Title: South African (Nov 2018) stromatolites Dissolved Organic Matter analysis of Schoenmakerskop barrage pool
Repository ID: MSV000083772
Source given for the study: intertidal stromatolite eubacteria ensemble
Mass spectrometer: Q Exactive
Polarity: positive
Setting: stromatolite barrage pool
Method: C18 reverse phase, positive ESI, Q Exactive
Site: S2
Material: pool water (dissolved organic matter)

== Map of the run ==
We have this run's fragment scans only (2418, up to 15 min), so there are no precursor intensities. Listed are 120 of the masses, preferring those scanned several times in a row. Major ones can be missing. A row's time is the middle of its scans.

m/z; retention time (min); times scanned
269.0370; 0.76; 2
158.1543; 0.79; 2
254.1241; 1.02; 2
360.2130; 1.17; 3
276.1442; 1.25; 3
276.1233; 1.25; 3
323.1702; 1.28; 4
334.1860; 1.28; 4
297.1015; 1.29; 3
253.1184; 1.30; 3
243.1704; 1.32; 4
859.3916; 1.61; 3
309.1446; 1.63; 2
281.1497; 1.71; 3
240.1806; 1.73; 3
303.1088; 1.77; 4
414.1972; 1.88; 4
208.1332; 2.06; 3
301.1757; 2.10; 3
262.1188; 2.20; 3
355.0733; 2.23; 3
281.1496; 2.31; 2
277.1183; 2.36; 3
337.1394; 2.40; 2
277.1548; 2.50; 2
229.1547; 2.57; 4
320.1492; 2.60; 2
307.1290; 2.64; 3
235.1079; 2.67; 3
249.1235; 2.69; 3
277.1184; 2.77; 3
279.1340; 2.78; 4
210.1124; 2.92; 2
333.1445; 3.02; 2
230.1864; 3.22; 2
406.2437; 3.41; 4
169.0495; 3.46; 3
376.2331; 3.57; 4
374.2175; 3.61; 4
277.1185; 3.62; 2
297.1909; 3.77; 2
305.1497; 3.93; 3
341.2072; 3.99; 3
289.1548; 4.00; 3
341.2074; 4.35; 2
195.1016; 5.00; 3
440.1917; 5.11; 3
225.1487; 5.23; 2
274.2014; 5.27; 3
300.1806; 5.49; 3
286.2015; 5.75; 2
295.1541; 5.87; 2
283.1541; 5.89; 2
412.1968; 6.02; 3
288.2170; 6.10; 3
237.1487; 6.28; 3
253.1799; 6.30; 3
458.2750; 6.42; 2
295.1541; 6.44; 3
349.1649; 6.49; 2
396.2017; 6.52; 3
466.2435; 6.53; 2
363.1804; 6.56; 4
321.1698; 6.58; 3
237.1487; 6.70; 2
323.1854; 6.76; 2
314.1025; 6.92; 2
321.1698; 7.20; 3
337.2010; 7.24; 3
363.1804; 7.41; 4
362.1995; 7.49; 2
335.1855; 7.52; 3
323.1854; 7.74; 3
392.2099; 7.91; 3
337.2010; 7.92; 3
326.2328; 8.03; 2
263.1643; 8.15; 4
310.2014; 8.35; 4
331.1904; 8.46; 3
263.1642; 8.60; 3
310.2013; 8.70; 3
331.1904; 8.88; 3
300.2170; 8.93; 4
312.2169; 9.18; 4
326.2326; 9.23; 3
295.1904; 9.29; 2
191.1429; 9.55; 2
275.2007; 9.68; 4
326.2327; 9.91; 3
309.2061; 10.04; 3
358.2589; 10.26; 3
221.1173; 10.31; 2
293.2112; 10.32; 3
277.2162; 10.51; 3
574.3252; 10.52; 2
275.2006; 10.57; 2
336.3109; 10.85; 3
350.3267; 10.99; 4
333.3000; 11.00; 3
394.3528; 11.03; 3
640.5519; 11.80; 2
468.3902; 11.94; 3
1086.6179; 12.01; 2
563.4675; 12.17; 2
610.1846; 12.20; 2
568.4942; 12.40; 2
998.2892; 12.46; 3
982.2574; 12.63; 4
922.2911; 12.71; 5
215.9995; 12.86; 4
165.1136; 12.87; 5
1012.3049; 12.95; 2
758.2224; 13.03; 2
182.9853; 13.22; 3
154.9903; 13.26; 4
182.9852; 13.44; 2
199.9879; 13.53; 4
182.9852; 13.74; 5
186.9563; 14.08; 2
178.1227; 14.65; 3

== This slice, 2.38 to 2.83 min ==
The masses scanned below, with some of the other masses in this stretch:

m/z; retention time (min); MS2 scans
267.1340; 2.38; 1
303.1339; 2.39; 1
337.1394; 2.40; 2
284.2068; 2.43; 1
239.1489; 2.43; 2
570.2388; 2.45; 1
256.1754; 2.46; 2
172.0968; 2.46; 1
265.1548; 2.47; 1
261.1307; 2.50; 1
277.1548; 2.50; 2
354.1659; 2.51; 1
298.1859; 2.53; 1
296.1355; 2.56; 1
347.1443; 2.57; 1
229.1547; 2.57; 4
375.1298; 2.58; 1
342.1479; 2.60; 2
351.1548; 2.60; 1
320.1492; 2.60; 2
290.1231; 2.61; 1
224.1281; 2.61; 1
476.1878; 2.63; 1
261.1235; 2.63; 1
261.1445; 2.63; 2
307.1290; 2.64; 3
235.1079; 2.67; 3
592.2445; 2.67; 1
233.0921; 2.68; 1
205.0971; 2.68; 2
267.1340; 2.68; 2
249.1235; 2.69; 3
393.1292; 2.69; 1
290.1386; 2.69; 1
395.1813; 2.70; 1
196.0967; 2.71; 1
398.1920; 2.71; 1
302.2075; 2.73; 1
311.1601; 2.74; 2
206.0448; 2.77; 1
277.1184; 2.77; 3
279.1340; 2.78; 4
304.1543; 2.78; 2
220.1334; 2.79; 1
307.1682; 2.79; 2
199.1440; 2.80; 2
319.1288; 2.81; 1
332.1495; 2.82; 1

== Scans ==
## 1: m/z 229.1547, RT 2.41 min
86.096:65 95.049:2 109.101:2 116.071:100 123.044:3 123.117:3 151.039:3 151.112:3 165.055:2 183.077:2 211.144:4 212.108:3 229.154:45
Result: C11H21N2O3+; most likely C11H20N2O3 as [M+H]+. No structure assigned.
Structure candidates for C11H20N2O3 [M+H]+, most likely first: H-Ile-Pro-OH, CCC(C)C(N)C(=O)N1CCCC1C(=O)O: 0.18; Leucylproline, CC(C)CC(N)C(=O)N1CCCC1C(=O)O: 0.14; other: 0.68

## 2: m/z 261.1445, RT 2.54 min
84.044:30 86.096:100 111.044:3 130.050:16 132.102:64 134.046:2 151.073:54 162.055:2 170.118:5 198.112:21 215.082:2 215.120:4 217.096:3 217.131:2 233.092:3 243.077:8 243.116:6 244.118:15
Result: C11H21N2O5+; most likely C11H20N2O5 as [M+H]+. No structure assigned. Class: Carboxylic acids and derivatives.

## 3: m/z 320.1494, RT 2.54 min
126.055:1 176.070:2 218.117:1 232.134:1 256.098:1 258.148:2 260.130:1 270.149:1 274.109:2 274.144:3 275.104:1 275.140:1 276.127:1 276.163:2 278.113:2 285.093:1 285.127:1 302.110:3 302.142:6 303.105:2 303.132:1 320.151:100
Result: Fragment formulas: 274.144 C16H20NO3+, 176.070 C10H10NO2+. C17H22NO5+; most likely C17H21NO5 as [M+H]+. No structure assigned.

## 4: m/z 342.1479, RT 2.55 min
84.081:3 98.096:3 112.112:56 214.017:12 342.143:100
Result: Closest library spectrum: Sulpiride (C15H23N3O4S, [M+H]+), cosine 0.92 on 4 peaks; too weak to name it. Candidate ion formulas, none certain: C15H24N3O4S+, score 0.48; C23H20NO2+, score 0.10. Fragments with one fitting formula: 112.112 C7H14N+, 98.096 C6H12N+, 84.081 C5H10N+.

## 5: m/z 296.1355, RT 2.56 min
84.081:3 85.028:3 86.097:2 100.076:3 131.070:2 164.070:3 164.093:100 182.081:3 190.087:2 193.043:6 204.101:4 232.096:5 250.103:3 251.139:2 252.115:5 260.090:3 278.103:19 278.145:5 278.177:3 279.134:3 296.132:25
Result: C12H18N5O4+; most likely C12H17N5O4 as [M+H]+. No structure assigned.
Structure candidates for C12H17N5O4 [M+H]+, most likely first: N6,N6-Dimethyladenosine, CN(C)c1ncnc2c1ncn2C1OC(CO)C(O)C1O: 0.11; n6-ethyladenosine, CCNc1ncnc2c1ncn2C1OC(CO)C(O)C1O: 0.07; other: 0.82

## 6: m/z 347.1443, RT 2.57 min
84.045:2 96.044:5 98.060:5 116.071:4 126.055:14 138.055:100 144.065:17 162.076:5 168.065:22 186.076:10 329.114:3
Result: Peaks explained: 168.065 C8H10NO3+, 144.065 C6H10NO3+, 138.055 C7H8NO2+. [M+H-H2O]+ of C14H24N2O9; best candidate, uncertain: (NAM)-A, CC(=O)NC1C(O)OC(CO)C(O)C1OC(C)C(=O)NC(C)C(=O)O. Class: Organooxygen compounds.
Structure candidates for C14H24N2O9 [M+H-H2O]+, most likely first: (NAM)-A, CC(=O)NC1C(O)OC(CO)C(O)C1OC(C)C(=O)NC(C)C(=O)O: 0.51; other: 0.49

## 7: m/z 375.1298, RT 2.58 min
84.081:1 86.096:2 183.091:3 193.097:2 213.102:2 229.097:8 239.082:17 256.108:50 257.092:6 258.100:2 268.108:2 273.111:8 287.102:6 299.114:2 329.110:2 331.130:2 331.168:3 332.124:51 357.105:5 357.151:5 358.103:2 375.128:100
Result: Tentative composition C17H19N4O6+.

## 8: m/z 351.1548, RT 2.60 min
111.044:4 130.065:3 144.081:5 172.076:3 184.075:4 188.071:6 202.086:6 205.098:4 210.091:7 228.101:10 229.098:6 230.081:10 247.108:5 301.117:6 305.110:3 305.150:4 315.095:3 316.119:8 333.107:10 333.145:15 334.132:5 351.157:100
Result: C17H23N2O6+; most likely C17H22N2O6 as [M+H]+. No structure assigned.

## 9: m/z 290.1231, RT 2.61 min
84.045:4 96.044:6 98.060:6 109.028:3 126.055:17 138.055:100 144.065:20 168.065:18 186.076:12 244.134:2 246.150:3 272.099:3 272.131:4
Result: Composition C12H20NO7+; not identified further. Class: Organooxygen compounds.
Structure candidates for C12H19NO7 [M+H]+, most likely first: C=C(C)C(=O)OC1OC(CO)C(O)C(O)C1NC(C)=O: 0.13; CC(=O)N(C(=O)C1CC1)C1C(O)OC(CO)C(O)C1O (in silico): 0.04; C=C(C)C(=O)OCC1OC(O)C(NC(C)=O)C(O)C1O: 0.03; other: 0.80

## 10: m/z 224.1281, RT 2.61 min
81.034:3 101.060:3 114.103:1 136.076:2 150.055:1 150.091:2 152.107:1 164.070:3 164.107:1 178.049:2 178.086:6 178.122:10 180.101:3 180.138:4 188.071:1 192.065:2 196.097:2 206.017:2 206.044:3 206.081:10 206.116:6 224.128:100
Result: Peaks explained: 180.138 C11H18NO+, 178.122 C11H16NO+, 178.086 C10H12NO2+. Composition C12H18NO3+; not identified further.

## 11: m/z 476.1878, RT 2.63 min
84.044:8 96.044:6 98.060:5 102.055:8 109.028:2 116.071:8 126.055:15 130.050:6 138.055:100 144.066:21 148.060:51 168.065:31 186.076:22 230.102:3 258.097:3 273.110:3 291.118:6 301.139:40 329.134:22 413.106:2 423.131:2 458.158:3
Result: Assigned product ions: 301.139 C13H21N2O6+, 168.065 C8H10NO3+, 148.060 C5H10NO4+, 138.055 C7H8NO2+. [M+H]+ of C19H29N3O11. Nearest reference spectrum (anNAM)-Ae, CC(=O)NC1C2OCC(O2)C(O)C1OC(C)C(=O)NC(C)C(=O)NC(CCC(=O)O)C(=O)O; the fit is partial, so an isomer is as likely.

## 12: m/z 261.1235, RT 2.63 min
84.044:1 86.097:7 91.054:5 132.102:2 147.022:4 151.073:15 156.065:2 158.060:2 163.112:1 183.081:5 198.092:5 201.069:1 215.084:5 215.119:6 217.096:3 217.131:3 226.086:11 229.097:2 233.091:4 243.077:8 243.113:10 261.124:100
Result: Composition C14H17N2O3+; not identified further. Class: Carboxylic acids and derivatives. A better scan would help confirm this.

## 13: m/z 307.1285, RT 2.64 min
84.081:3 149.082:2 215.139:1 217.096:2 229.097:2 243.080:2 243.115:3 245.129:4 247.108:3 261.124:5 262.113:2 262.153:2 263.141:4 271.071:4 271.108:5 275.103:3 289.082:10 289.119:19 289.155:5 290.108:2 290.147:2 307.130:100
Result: Composition C15H19N2O5+; not identified further. A better scan would help confirm this.

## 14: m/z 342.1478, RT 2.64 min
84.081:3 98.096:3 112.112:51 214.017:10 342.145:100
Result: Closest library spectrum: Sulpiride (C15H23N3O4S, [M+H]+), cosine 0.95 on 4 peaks; too weak to name it. Candidate ion formulas, none certain: C15H24N3O4S+, score 0.19. Fragments with one fitting formula: 112.112 C7H14N+, 98.096 C6H12N+, 84.081 C5H10N+.

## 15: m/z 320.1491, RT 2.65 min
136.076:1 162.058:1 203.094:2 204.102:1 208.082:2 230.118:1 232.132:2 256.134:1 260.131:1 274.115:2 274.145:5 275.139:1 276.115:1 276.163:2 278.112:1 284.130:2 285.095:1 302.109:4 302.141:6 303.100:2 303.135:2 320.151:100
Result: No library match. No confident formula. Fragments with one fitting formula: 136.076 C8H10NO+.

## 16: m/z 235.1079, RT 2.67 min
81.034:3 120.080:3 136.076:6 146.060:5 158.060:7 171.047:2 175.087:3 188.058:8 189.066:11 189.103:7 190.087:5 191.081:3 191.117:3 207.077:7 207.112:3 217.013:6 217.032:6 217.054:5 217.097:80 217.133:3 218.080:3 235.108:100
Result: Assigned product ions: 217.097 C12H13N2O2+, 207.077 C10H11N2O3+, 189.066 C10H9N2O2+, 158.060 C10H8NO+, 146.060 C9H8NO+, 136.076 C8H10NO+. C12H15N2O3+; most likely C12H14N2O3 as [M+H]+. No structure assigned.

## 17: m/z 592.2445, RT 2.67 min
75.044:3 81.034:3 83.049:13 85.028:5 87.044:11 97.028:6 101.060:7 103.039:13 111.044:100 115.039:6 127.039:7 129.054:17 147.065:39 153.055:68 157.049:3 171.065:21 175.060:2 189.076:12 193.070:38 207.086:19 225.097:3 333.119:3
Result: Peaks explained: 193.070 C7H13O6+, 153.055 C8H9O3+, 147.065 C6H11O4+, 111.044 C6H7O2+. C22H42NO17+; most likely C22H38O17 as [M+NH4]+. No structure assigned.

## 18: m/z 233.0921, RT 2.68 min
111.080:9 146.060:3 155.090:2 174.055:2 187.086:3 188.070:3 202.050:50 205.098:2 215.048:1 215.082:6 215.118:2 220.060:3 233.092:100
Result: Composition C12H13N2O3+; not identified further.

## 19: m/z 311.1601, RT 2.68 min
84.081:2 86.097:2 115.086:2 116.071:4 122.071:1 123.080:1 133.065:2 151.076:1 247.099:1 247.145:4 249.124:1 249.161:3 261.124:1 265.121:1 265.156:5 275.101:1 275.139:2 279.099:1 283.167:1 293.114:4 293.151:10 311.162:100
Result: Fragment formulas: 247.145 C14H19N2O2+, 116.071 C5H10NO2+. Tentative composition C15H23N2O5+.

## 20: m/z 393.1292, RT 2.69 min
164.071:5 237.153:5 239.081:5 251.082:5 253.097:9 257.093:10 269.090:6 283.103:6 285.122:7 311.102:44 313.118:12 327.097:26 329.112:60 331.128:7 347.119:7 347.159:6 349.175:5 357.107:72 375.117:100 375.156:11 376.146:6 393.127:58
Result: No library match. Candidate ion formulas, none certain: C18H21N2O8+, score 0.89. The first would be C18H20N2O8 as [M+H]+. Neutral losses: H2O to 375.117, 2 H2O to 357.107, CH2O2 + H2O to 329.112.

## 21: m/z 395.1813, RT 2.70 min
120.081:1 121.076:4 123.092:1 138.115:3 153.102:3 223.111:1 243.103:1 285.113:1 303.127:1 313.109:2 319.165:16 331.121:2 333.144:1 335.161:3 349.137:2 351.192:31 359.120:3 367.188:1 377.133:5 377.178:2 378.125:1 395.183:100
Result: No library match. Candidate ion formulas, none certain: C19H27N2O7+, score 0.38. Neutral losses: CO2 to 351.192. Fragments with one fitting formula: 153.102 C8H13N2O+, 121.076 C7H9N2+.

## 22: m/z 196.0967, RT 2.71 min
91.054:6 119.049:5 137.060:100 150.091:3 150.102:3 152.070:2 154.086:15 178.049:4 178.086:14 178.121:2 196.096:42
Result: Likely N-Acetyldopamine, CC(=O)NCCc1ccc(O)c(O)c1 (C10H13NO3, [M+H]+).
Structure candidates for C10H13NO3 [M+H]+, most likely first: N-Acetyldopamine, CC(=O)NCCc1ccc(O)c(O)c1: 0.86; other: 0.14

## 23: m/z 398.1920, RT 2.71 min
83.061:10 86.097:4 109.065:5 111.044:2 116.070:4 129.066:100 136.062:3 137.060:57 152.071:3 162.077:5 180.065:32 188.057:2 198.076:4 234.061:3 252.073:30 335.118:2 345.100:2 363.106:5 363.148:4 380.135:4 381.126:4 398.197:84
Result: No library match. Candidate ion formulas, none certain: C18H28N3O7+, score 0.24. Fragments with one fitting formula: 137.060 C8H9O2+, 129.066 C5H9N2O2+, 109.065 C7H9O+, 83.061 C4H7N2+.

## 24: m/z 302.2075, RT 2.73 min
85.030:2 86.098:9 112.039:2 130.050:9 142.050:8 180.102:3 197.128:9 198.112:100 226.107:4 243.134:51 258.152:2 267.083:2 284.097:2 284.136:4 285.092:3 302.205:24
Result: Peaks explained: 243.134 C11H19N2O4+, 198.112 C10H16NO3+, 197.128 C10H17N2O2+, 142.050 C6H8NO3+, 130.050 C5H8NO3+. Tentative composition C14H28N3O4+.

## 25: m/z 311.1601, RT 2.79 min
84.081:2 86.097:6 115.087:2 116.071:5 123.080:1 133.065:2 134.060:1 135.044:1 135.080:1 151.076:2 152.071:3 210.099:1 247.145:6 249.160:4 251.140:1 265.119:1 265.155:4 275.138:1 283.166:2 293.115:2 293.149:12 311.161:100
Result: Tentative composition C15H23N2O5+.

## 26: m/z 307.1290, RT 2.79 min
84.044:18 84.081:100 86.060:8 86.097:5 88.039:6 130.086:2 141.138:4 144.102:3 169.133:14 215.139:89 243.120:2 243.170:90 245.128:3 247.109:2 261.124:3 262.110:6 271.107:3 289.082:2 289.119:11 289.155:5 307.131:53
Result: Tentative composition C15H19N2O5+.

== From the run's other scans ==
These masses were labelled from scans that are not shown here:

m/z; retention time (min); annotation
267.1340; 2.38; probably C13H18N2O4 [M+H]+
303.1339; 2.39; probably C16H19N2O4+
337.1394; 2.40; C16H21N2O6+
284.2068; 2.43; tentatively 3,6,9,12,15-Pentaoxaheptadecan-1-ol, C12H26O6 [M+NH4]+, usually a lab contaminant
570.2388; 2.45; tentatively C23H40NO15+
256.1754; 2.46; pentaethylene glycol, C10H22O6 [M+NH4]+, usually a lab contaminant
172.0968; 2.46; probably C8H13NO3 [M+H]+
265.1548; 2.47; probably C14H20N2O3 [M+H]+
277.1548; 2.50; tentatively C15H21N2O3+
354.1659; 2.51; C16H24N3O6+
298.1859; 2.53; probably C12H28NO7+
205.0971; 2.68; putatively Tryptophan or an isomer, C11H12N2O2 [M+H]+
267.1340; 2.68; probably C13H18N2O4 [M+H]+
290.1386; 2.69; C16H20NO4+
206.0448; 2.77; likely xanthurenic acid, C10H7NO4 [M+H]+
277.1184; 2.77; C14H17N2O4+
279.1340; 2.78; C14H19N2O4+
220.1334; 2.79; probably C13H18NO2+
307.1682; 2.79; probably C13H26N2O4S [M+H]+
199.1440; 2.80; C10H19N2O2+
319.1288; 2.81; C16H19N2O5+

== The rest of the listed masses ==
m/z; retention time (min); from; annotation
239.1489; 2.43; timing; probably [M+H]+ of the molecule that gives 256.1754 (pentaethylene glycol), usually a lab contaminant
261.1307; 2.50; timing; probably [M+Na]+ of the molecule that gives 256.1754 (pentaethylene glycol), usually a lab contaminant
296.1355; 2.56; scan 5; probably C12H17N5O4 [M+H]+
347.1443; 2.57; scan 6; tentatively (NAM)-A, C14H24N2O9 [M+H-H2O]+
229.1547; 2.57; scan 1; probably C11H20N2O3 [M+H]+
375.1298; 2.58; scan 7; tentatively C17H19N4O6+
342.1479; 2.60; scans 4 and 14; no label
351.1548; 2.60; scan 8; probably C17H22N2O6 [M+H]+
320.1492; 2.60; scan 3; probably C17H21NO5 [M+H]+
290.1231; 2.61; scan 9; C12H20NO7+
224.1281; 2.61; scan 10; C12H18NO3+
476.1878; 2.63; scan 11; tentatively (anNAM)-Ae or an isomer, C19H29N3O11 [M+H]+
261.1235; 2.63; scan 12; probably C14H17N2O3+
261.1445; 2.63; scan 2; probably C11H20N2O5 [M+H]+
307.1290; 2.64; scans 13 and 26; probably C15H19N2O5+
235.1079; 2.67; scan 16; probably C12H14N2O3 [M+H]+
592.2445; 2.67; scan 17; probably C22H38O17 [M+NH4]+
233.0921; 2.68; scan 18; C12H13N2O3+
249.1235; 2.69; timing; probably [M+H-H2O]+ of the molecule that gives 267.1340 (C13H18N2O4)
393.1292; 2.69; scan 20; no label
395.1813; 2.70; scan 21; no label
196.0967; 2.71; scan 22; likely N-Acetyldopamine, C10H13NO3 [M+H]+
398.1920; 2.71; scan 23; no label
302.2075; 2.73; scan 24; tentatively C14H28N3O4+
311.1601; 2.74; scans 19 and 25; tentatively C15H23N2O5+
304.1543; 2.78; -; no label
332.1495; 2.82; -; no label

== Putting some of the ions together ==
- At 2.46 min, 3 masses probably come from one molecule, pentaethylene glycol (C10H22O6), usually a lab contaminant: 256.1754 [M+NH4]+, 239.1489 [M+H]+ and 261.1307 [M+Na]+.
- At 2.68 min, 2 masses probably come from one molecule, C13H18N2O4: 267.1340 [M+H]+ and 249.1235 [M+H-H2O]+.